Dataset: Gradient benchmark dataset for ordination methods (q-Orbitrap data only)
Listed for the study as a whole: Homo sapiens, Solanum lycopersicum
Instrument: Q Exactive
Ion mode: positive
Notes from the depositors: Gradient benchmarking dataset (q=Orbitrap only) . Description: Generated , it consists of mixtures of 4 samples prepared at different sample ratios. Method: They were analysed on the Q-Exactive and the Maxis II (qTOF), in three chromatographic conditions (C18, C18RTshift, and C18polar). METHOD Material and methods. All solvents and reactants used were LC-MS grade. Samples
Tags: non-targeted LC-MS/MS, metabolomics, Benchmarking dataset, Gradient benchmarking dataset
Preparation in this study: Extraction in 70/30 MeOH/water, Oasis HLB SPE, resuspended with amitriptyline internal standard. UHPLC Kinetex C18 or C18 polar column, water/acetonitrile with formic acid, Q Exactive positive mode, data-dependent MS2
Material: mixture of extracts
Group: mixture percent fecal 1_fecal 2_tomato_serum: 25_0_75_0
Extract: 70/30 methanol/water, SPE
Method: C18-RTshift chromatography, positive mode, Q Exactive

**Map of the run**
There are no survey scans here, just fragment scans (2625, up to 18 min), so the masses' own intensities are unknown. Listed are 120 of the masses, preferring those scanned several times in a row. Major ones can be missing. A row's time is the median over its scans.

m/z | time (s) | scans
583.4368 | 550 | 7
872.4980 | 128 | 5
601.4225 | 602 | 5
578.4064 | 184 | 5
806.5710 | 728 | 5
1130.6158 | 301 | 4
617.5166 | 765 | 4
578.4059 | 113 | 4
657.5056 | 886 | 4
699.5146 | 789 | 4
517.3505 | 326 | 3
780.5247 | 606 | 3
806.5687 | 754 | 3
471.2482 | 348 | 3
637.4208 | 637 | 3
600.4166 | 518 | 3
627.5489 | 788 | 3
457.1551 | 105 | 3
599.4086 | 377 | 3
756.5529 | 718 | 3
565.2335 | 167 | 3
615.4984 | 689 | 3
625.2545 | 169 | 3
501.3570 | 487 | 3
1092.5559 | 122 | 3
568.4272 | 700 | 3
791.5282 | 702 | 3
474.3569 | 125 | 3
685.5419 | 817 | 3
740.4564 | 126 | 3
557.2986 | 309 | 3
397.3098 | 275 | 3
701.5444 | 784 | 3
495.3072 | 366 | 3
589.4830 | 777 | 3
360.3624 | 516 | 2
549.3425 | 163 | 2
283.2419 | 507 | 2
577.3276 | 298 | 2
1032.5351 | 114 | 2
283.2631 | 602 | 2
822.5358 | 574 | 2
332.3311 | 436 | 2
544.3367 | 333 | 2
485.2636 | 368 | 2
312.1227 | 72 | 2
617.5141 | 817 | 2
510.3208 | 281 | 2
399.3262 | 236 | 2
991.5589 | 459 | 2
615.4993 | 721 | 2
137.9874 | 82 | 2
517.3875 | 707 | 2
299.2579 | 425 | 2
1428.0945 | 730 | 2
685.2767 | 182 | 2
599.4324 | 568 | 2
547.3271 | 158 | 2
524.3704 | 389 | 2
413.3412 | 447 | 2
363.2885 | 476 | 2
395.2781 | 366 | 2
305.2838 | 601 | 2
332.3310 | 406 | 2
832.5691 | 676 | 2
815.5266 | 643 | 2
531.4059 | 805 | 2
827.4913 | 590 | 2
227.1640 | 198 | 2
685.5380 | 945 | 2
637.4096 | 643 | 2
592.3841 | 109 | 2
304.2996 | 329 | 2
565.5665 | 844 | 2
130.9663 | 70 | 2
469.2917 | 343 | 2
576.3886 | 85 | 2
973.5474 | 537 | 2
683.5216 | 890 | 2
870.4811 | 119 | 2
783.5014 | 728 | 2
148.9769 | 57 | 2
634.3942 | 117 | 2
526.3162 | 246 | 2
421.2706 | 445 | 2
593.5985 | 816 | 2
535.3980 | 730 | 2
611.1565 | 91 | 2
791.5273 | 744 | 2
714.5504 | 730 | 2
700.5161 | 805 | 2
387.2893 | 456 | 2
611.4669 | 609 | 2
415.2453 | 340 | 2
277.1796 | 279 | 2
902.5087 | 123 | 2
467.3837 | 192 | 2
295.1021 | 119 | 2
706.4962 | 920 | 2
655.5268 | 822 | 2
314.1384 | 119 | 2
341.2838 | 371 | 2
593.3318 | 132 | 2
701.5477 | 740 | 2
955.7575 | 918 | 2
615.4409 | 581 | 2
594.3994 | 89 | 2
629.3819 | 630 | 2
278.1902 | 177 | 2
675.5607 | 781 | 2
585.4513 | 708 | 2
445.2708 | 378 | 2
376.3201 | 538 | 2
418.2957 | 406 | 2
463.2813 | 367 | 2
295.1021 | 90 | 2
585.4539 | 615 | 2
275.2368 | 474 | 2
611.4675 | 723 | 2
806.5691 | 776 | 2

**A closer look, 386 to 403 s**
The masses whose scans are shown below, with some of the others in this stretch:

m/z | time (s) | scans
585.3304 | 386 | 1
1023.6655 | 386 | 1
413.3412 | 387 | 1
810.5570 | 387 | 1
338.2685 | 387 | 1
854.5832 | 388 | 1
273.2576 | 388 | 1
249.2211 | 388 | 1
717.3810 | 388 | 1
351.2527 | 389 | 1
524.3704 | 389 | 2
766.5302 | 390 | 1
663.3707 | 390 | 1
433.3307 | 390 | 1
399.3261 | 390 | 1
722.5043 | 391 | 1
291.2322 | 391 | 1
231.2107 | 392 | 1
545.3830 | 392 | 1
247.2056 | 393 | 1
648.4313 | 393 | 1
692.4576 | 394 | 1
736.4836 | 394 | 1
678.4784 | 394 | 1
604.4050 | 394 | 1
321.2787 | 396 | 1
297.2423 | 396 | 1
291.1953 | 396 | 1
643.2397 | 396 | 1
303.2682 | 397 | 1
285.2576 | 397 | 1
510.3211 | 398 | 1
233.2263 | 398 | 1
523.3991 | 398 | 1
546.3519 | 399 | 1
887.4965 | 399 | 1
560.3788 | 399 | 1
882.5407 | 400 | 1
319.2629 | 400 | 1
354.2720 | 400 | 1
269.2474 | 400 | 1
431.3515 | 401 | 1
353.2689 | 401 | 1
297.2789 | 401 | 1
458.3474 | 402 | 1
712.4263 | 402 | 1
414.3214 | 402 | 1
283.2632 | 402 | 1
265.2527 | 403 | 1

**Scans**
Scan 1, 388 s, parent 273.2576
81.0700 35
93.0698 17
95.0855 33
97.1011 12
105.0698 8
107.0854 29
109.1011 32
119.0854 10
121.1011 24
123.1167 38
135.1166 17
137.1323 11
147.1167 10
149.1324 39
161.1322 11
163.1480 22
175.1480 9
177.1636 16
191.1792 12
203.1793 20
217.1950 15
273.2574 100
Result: The ion is C20H33+. Estimated probability 1.00.
Peak assignments:
273.2574 precursor
217.1950 C16H25+ (C4H8 lost)
203.1793 C15H23+ (C5H10 lost)
191.1792 C14H23+ (C6H10 lost)
177.1636 C13H21+ (C7H12 lost)
175.1480 C13H19+ (C7H14 lost)
163.1480 C12H19+
161.1322 C12H17+
149.1324 C11H17+
137.1323 C10H17+
119.0854 C9H11+
109.1011 C8H13+
107.0854 C8H11+
105.0698 C8H9+
97.1011 C7H13+
95.0855 C7H11+
93.0698 C7H9+
81.0700 C6H9+

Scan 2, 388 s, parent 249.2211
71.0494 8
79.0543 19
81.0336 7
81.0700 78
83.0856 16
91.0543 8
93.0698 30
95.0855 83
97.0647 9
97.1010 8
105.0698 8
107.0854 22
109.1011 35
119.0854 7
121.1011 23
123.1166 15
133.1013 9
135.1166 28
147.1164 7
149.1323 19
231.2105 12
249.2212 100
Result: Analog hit: FA 16:1 | [M+H-H2O]+ | delta +12.0000 | +C. Ion formula C17H29O+. Treat the relationship as a lead only.
Peak assignments:
249.2212 precursor
231.2105 C17H27+ (H2O lost)
149.1323 C11H17+
119.0854 C9H11+
109.1011 C8H13+
107.0854 C8H11+
105.0698 C8H9+
97.1010 C7H13+
97.0647 C6H9O+
95.0855 C7H11+
93.0698 C7H9+
91.0543 C7H7+
83.0856 C6H11+
81.0700 C6H9+
79.0543 C6H7+
71.0494 C4H7O+

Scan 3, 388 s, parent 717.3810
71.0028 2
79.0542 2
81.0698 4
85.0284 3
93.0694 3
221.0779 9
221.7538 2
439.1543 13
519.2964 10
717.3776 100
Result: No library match. Formula: undetermined. Small ions: 93.0694 C7H9+, 85.0284 C4H5O2+, 81.0698 C6H9+, 79.0542 C6H7+.

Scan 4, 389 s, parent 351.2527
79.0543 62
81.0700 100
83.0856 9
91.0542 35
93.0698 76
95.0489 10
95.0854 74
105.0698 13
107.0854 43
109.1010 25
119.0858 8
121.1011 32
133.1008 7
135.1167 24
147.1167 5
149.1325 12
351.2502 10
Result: The ion is C21H35O4+. Estimated probability 0.96.
Peak assignments:
351.2502 precursor
149.1325 C11H17+
119.0858 C9H11+
109.1010 C8H13+
107.0854 C8H11+
105.0698 C8H9+
95.0854 C7H11+
95.0489 C6H7O+
93.0698 C7H9+
91.0542 C7H7+
83.0856 C6H11+
81.0700 C6H9+
79.0543 C6H7+

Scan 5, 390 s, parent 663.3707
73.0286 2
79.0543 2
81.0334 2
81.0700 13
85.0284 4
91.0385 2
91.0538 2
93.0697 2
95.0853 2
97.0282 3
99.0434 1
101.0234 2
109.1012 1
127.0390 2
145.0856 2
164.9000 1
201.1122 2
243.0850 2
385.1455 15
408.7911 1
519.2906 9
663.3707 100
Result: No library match. Ranked ion formulas (unconfirmed): C34H56NaO11+, score 0.15. Small ions: 145.0856 C7H13O3+, 127.0390 C6H7O3+, 109.1012 C8H13+, 101.0234 C4H5O3+, 97.0282 C5H5O2+, 95.0853 C7H11+, 93.0697 C7H9+, 91.0538 C7H7+, 91.0385 C3H7O3+, 85.0284 C4H5O2+, 81.0700 C6H9+, 81.0334 C5H5O+, 79.0543 C6H7+, 73.0286 C3H5O2+.

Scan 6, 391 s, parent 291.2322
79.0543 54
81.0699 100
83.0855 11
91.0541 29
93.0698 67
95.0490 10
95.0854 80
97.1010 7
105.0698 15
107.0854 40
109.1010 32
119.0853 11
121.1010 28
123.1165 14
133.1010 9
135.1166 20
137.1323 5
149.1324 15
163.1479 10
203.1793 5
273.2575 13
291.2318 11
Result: The ion is C19H31O2+. Possibly formed in the source. Estimated probability 1.00.
Peak assignments:
291.2318 precursor
203.1793 C15H23+ (C4H8O2 lost)
163.1479 C12H19+
149.1324 C11H17+
137.1323 C10H17+
119.0853 C9H11+
109.1010 C8H13+
107.0854 C8H11+
105.0698 C8H9+
97.1010 C7H13+
95.0854 C7H11+
95.0490 C6H7O+
93.0698 C7H9+
91.0541 C7H7+
83.0855 C6H11+
81.0699 C6H9+
79.0543 C6H7+

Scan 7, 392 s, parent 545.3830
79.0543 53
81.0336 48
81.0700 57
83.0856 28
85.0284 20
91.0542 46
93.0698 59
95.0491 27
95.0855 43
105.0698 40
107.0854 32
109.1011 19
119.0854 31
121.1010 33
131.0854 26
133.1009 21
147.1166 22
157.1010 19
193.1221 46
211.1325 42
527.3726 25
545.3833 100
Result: The ion is C33H53O6+. Estimated probability 0.94.
Peak assignments:
545.3833 precursor
527.3726 C33H51O5+ (H2O lost)
211.1325 C12H19O3+
193.1221 C12H17O2+
157.1010 C12H13+
131.0854 C10H11+
119.0854 C9H11+
109.1011 C8H13+
107.0854 C8H11+
105.0698 C8H9+
95.0855 C7H11+
95.0491 C6H7O+
93.0698 C7H9+
91.0542 C7H7+
85.0284 C4H5O2+
83.0856 C6H11+
81.0700 C6H9+
81.0336 C5H5O+
79.0543 C6H7+

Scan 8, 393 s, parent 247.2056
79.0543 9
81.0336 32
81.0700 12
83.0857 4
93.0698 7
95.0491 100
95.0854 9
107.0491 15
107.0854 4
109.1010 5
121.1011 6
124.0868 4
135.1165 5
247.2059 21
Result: The ion is C17H27O+. Possibly formed in the source. Estimated probability 0.99.
Peak assignments:
247.2059 precursor
109.1010 C8H13+
107.0854 C8H11+
107.0491 C7H7O+
95.0854 C7H11+
95.0491 C6H7O+
93.0698 C7H9+
83.0857 C6H11+
81.0700 C6H9+
81.0336 C5H5O+
79.0543 C6H7+

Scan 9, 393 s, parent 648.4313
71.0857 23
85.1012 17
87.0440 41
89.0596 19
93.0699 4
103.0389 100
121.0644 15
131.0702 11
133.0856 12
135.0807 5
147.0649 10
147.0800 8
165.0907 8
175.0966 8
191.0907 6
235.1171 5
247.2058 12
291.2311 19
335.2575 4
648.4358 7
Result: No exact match. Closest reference: Nonoxynol-9, CCCCCCCCCc1ccc(OCCOCCOCCOCCOCCOCCOCCOCCOCCO)cc1 ([M+NH4]+ 634.4525), shifted by +13.9793 (+O -H2). So [M+NH4]+ of C33H58O11. Likely change: CH2 oxidized to a carbonyl. The formula is firmer than the structure.
Peak assignments:
648.4358 precursor
335.2575 C21H35O3+
291.2311 C19H31O2+
247.2058 C17H27O+
235.1171 C10H19O6+
191.0907 C8H15O5+
175.0966 C8H15O4+
165.0907 C10H13O2+
147.0800 C10H11O+
147.0649 C6H11O4+
135.0807 C9H11O+
131.0702 C6H11O3+
121.0644 C8H9O+
103.0389 C4H7O3+
93.0699 C7H9+
89.0596 C4H9O2+
87.0440 C4H7O2+
85.1012 C6H13+
71.0857 C5H11+

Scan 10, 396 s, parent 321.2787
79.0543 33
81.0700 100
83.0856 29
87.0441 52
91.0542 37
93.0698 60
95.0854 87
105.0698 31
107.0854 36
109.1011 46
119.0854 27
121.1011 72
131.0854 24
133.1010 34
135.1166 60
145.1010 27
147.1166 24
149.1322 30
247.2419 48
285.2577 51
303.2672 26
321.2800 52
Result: Tentatively the lipid FA 21:3 (C21H36O2, [M+H]+). Estimated probability 0.57.
Peak assignments:
321.2800 precursor
303.2672 C21H35O+ (H2O lost)
285.2577 C21H33+ (2 H2O lost)
247.2419 C18H31+ (C3H6O2 lost)
149.1322 C11H17+
145.1010 C11H13+
131.0854 C10H11+
119.0854 C9H11+
109.1011 C8H13+
107.0854 C8H11+
105.0698 C8H9+
95.0854 C7H11+
93.0698 C7H9+
91.0542 C7H7+
87.0441 C4H7O2+
83.0856 C6H11+
81.0700 C6H9+
79.0543 C6H7+

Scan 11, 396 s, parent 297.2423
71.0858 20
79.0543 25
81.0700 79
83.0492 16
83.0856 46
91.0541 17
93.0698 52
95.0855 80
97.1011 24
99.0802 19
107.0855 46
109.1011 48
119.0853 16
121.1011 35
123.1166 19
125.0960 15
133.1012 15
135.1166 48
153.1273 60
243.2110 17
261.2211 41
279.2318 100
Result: Probably FA 18:2;O, C18H32O3, as [M+H]+. Estimated probability 0.86.
Peak assignments:
279.2318 C18H31O2+ (H2O lost)
261.2211 C18H29O+ (2 H2O lost)
243.2110 C18H27+ (3 H2O lost)
153.1273 C10H17O+
125.0960 C8H13O+
119.0853 C9H11+
109.1011 C8H13+
107.0855 C8H11+
99.0802 C6H11O+
97.1011 C7H13+
95.0855 C7H11+
93.0698 C7H9+
91.0541 C7H7+
83.0856 C6H11+
83.0492 C5H7O+
81.0700 C6H9+
79.0543 C6H7+
71.0858 C5H11+

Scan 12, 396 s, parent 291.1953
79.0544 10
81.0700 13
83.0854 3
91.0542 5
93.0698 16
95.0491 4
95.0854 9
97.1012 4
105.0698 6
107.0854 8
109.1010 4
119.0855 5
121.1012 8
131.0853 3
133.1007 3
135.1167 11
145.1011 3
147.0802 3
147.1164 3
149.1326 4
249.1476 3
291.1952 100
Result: The ion is C18H27O3+. Estimated probability 1.00.
Peak assignments:
291.1952 precursor
249.1476 C15H21O3+ (C3H6 lost)
149.1326 C11H17+
147.0802 C10H11O+
145.1011 C11H13+
131.0853 C10H11+
119.0855 C9H11+
109.1010 C8H13+
107.0854 C8H11+
105.0698 C8H9+
97.1012 C7H13+
95.0854 C7H11+
95.0491 C6H7O+
93.0698 C7H9+
91.0542 C7H7+
83.0854 C6H11+
81.0700 C6H9+
79.0544 C6H7+

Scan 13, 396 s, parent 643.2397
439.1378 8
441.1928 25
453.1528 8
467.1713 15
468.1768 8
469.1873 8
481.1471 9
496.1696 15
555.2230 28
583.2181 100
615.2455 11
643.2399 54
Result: C34H35N4O9+; most likely C34H34N4O9 as [M+H]+. No structure assigned. Estimated probability 0.83.
Peak assignments:
643.2399 precursor
615.2455 C33H35N4O8+ (CO lost)
583.2181 C32H31N4O7+ (C2H4O2 lost)
555.2230 C31H31N4O6+ (C3H4O3 lost)
496.1696 C25H26N3O8+
469.1873 C27H25N4O4+
468.1768 C24H26N3O7+
467.1713 C27H23N4O4+
439.1378 C24H23O8+

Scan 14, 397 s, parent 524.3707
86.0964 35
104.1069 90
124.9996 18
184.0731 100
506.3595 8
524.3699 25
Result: lysophosphatidylcholine; LPC 18:0; C26H54NO7P; [M+H]+. The spectrum gives chain length, not branching or attachment site.
Peak assignments:
524.3699 precursor
506.3595 C26H53NO6P+ (H2O lost)
184.0731 C5H15NO4P+
124.9996 C2H6O4P+
104.1069 C5H14NO+
86.0964 C5H12N+

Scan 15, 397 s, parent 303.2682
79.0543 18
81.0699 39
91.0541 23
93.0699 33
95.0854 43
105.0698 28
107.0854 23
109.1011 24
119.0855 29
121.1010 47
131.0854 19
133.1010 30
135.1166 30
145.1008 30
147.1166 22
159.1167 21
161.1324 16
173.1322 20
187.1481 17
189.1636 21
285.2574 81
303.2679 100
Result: The ion is C21H35O+. Estimated probability 1.00.
Peak assignments:
303.2679 precursor
285.2574 C21H33+ (H2O lost)
189.1636 C14H21+
187.1481 C14H19+
173.1322 C13H17+
161.1324 C12H17+
159.1167 C12H15+
145.1008 C11H13+
131.0854 C10H11+
119.0855 C9H11+
109.1011 C8H13+
107.0854 C8H11+
105.0698 C8H9+
95.0854 C7H11+
93.0699 C7H9+
91.0541 C7H7+
81.0699 C6H9+
79.0543 C6H7+

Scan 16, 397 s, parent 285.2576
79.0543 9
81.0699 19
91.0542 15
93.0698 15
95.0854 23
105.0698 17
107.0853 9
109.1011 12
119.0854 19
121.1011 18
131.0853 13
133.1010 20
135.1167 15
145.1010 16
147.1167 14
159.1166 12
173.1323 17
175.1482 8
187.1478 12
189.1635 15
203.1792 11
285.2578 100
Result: The ion is C21H33+. Estimated probability 1.00.
Peak assignments:
285.2578 precursor
203.1792 C15H23+ (C6H10 lost)
189.1635 C14H21+ (C7H12 lost)
187.1478 C14H19+ (C7H14 lost)
175.1482 C13H19+
173.1323 C13H17+
159.1166 C12H15+
145.1010 C11H13+
131.0853 C10H11+
119.0854 C9H11+
109.1011 C8H13+
107.0853 C8H11+
105.0698 C8H9+
95.0854 C7H11+
93.0698 C7H9+
91.0542 C7H7+
81.0699 C6H9+
79.0543 C6H7+

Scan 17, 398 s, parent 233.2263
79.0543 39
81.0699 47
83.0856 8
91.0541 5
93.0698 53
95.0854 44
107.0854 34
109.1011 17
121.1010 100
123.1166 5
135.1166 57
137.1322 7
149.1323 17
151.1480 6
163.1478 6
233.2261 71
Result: The ion is C17H29+. Estimated probability 1.00.
Peak assignments:
233.2261 precursor
163.1478 C12H19+ (C5H10 lost)
151.1480 C11H19+ (C6H10 lost)
149.1323 C11H17+ (C6H12 lost)
137.1322 C10H17+ (C7H12 lost)
109.1011 C8H13+
107.0854 C8H11+
95.0854 C7H11+
93.0698 C7H9+
91.0541 C7H7+
83.0856 C6H11+
81.0699 C6H9+
79.0543 C6H7+

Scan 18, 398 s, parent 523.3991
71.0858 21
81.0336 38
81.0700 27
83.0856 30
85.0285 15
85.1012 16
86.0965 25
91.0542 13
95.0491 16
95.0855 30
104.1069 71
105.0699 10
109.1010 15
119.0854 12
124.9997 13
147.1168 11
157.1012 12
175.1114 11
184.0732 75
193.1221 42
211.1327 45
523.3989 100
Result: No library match. Formula: undetermined. Small ions: 157.1012 C12H13+, 119.0854 C9H11+, 109.1010 C8H13+, 105.0699 C8H9+, 104.1069 C5H14NO+, 95.0855 C7H11+, 95.0491 C6H7O+, 91.0542 C7H7+, 86.0965 C5H12N+, 85.1012 C6H13+, 85.0285 C4H5O2+, 83.0856 C6H11+, 81.0700 C6H9+, 81.0336 C5H5O+, 71.0858 C5H11+.

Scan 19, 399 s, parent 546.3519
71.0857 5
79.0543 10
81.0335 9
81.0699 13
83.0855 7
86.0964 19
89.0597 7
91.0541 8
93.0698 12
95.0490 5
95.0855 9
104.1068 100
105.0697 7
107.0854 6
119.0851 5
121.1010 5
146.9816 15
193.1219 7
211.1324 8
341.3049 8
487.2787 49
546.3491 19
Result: [M+Na]+ of C26H54NO7P. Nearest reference: LPC 18:0; the fit is partial. The spectrum gives chain length, not branching or attachment site.
Peak assignments:
546.3491 precursor
487.2787 C23H45NaO7P+ (C3H9N lost)
341.3049 C21H41O3+
146.9816 C2H5NaO4P+
104.1068 C5H14NO+
86.0964 C5H12N+

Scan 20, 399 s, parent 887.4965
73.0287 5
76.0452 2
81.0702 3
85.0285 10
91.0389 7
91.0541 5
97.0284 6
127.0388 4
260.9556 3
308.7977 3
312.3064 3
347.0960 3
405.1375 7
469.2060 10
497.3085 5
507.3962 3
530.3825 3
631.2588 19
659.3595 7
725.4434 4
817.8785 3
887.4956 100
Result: C43H76NaO17+; most likely C43H76O17 as [M+Na]+. No structure assigned. Another ion of the same compound would help confirm this. Estimated probability 0.76.
Peak assignments:
887.4956 precursor
725.4434 C37H66NaO12+
659.3595 C31H56NaO13+
631.2588 C27H44NaO15+
497.3085 C25H46NaO8+
469.2060 C23H33O10+
347.0960 C14H19O10+
127.0388 C6H7O3+
97.0284 C5H5O2+
91.0541 C7H7+
91.0389 C3H7O3+
85.0285 C4H5O2+
81.0702 C6H9+
73.0287 C3H5O2+

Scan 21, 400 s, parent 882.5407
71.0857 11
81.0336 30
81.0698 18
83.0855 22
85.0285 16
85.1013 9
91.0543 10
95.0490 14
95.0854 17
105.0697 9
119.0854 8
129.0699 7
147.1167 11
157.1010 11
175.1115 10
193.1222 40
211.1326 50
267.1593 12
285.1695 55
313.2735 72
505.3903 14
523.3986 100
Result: Elutes with scan 20, and the two masses fit one molecule, C43H76O17, as [M+Na]+ there and [M+NH4]+ here. So this ion is probably C43H80NO17+.
Peak assignments:
523.3986 C31H55O6+
313.2735 C19H37O3+
285.1695 C15H25O5+
267.1593 C15H23O4+
211.1326 C12H19O3+
193.1222 C12H17O2+
175.1115 C12H15O+
157.1010 C12H13+
129.0699 C10H9+
119.0854 C9H11+
105.0697 C8H9+
95.0854 C7H11+
95.0490 C6H7O+
91.0543 C7H7+
85.1013 C6H13+
85.0285 C4H5O2+
83.0855 C6H11+
81.0698 C6H9+
81.0336 C5H5O+
71.0857 C5H11+

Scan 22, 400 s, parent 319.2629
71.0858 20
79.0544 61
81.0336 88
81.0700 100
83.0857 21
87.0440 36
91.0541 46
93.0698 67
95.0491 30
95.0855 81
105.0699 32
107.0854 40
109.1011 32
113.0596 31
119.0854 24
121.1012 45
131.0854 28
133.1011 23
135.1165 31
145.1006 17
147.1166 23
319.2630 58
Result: The ion is C21H35O2+. Estimated probability 1.00.
Peak assignments:
319.2630 precursor
145.1006 C11H13+
131.0854 C10H11+
119.0854 C9H11+
113.0596 C6H9O2+
109.1011 C8H13+
107.0854 C8H11+
105.0699 C8H9+
95.0855 C7H11+
95.0491 C6H7O+
93.0698 C7H9+
91.0541 C7H7+
87.0440 C4H7O2+
83.0857 C6H11+
81.0700 C6H9+
81.0336 C5H5O+
79.0544 C6H7+
71.0858 C5H11+

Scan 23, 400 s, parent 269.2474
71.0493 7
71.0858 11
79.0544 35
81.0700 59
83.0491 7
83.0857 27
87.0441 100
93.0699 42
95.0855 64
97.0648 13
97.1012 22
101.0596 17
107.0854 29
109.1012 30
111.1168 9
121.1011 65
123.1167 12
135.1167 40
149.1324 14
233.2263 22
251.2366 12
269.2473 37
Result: The ion is C17H33O2+. Estimated probability 1.00.
Peak assignments:
269.2473 precursor
251.2366 C17H31O+ (H2O lost)
233.2263 C17H29+ (2 H2O lost)
111.1168 C8H15+
109.1012 C8H13+
107.0854 C8H11+
101.0596 C5H9O2+
97.1012 C7H13+
97.0648 C6H9O+
95.0855 C7H11+
93.0699 C7H9+
87.0441 C4H7O2+
83.0857 C6H11+
83.0491 C5H7O+
81.0700 C6H9+
79.0544 C6H7+
71.0858 C5H11+
71.0493 C4H7O+

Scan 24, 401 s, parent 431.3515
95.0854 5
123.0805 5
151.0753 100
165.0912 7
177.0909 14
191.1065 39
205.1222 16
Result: The ion is C28H47O3+. Estimated probability 1.00. Class: Prenol lipids.
Peak assignments:
205.1222 C13H17O2+
191.1065 C12H15O2+
177.0909 C11H13O2+
165.0912 C10H13O2+
151.0753 C9H11O2+
123.0805 C8H11O+
95.0854 C7H11+

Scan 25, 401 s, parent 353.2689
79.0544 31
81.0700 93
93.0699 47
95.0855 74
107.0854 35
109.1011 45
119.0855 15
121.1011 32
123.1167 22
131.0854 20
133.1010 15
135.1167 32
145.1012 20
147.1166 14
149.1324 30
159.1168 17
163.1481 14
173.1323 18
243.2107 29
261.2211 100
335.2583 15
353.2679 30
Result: [M+H]+ of MG 18:3, C21H36O4. Estimated probability 0.93.
Peak assignments:
353.2679 precursor
335.2583 C21H35O3+ (H2O lost)
261.2211 C18H29O+ (C3H8O3 lost)
243.2107 C18H27+
173.1323 C13H17+
163.1481 C12H19+
159.1168 C12H15+
149.1324 C11H17+
145.1012 C11H13+
131.0854 C10H11+
119.0855 C9H11+
109.1011 C8H13+
107.0854 C8H11+
95.0855 C7H11+
93.0699 C7H9+
81.0700 C6H9+
79.0544 C6H7+

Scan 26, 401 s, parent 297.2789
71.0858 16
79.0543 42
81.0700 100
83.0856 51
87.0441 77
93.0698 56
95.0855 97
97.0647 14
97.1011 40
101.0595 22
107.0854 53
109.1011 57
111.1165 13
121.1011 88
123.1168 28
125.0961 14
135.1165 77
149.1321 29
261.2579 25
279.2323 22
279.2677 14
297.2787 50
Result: C19H37O2+; most likely C19H36O2 as [M+H]+. No structure assigned. Estimated probability 0.78.
Peak assignments:
297.2787 precursor
279.2677 C19H35O+ (H2O lost)
261.2579 C19H33+ (2 H2O lost)
149.1321 C11H17+
125.0961 C8H13O+
111.1165 C8H15+
109.1011 C8H13+
107.0854 C8H11+
101.0595 C5H9O2+
97.1011 C7H13+
97.0647 C6H9O+
95.0855 C7H11+
93.0698 C7H9+
87.0441 C4H7O2+
83.0856 C6H11+
81.0700 C6H9+
79.0543 C6H7+
71.0858 C5H11+

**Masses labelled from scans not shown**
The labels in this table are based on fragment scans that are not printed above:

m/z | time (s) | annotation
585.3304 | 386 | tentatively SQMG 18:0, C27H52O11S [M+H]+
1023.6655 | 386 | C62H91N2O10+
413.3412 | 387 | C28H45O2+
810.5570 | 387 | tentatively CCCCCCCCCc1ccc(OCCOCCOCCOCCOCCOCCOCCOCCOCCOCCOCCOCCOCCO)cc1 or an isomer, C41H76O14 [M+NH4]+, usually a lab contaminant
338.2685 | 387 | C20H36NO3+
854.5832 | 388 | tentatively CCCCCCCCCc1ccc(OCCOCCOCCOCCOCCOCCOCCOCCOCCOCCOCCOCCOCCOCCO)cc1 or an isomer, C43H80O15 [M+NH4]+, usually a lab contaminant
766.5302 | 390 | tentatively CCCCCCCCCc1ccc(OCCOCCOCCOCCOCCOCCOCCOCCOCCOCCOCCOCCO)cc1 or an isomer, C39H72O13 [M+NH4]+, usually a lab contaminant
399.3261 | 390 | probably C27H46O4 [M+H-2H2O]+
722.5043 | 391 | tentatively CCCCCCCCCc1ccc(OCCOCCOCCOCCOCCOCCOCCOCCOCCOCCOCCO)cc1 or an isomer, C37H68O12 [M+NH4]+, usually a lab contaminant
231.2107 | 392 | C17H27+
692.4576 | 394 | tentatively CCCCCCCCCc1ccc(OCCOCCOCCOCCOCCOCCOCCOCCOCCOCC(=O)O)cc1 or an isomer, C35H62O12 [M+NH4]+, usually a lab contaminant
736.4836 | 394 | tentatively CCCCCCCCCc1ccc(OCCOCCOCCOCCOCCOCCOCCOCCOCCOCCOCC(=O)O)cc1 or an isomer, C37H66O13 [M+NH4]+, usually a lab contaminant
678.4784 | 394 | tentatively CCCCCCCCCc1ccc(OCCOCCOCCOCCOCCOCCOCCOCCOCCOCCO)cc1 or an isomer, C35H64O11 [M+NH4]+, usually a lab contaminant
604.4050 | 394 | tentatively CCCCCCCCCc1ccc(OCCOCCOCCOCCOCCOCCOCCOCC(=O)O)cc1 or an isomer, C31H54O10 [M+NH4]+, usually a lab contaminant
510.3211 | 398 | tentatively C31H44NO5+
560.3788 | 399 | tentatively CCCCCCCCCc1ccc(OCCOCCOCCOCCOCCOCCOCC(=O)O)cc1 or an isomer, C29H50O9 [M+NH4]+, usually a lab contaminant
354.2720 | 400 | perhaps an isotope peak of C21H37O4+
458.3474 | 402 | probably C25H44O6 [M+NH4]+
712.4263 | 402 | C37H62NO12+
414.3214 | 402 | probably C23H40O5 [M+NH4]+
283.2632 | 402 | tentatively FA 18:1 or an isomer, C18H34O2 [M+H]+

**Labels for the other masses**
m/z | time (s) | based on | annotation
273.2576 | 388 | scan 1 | C20H33+
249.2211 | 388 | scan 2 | C17H29O+
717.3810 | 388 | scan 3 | unknown
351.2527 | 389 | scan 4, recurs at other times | C21H35O4+ (perhaps background, or a peak's tail)
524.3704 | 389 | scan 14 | LPC 18:0, C26H54NO7P [M+H]+
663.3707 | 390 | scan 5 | unknown
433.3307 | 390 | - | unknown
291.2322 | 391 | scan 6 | C19H31O2+
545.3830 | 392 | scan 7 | C33H53O6+
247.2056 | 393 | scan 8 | C17H27O+
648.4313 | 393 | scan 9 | probably C33H58O11 [M+NH4]+, in a PEG-type series, so probably a contaminant
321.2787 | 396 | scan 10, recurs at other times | tentatively FA 21:3, C21H36O2 [M+H]+ (perhaps background, or a peak's tail)
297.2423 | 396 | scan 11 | likely FA 18:2;O, C18H32O3 [M+H]+
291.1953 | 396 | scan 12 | C18H27O3+
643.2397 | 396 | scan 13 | probably C34H34N4O9 [M+H]+
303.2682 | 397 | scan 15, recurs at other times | C21H35O+ (perhaps background, or a peak's tail)
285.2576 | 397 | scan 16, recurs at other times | C21H33+ (perhaps background, or a peak's tail)
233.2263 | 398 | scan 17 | C17H29+
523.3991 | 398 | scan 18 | unknown
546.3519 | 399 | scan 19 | tentatively LPC 18:0 or an isomer, C26H54NO7P [M+Na]+
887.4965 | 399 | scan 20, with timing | probably [M+Na]+ of the molecule that gives 882.5407 (C43H76O17)
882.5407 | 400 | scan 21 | probably C43H76O17 [M+NH4]+
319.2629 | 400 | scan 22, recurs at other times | C21H35O2+ (perhaps background, or a peak's tail)
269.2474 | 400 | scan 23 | C17H33O2+
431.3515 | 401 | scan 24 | C28H47O3+
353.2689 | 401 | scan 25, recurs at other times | MG 18:3, C21H36O4 [M+H]+ (perhaps background, or a peak's tail)
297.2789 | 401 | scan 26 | probably C19H36O2 [M+H]+
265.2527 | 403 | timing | probably [M+H-H2O]+ of the molecule that gives 283.2632 (tentatively FA 18:1 or an isomer)

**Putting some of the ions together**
- At 400 s, 2 masses probably come from one molecule, C43H76O17: 882.5407 [M+NH4]+ and 887.4965 [M+Na]+.
- At 402 s, 2 masses probably come from one molecule, tentatively FA 18:1 or an isomer (C18H34O2): 283.2632 [M+H]+ and 265.2527 [M+H-H2O]+.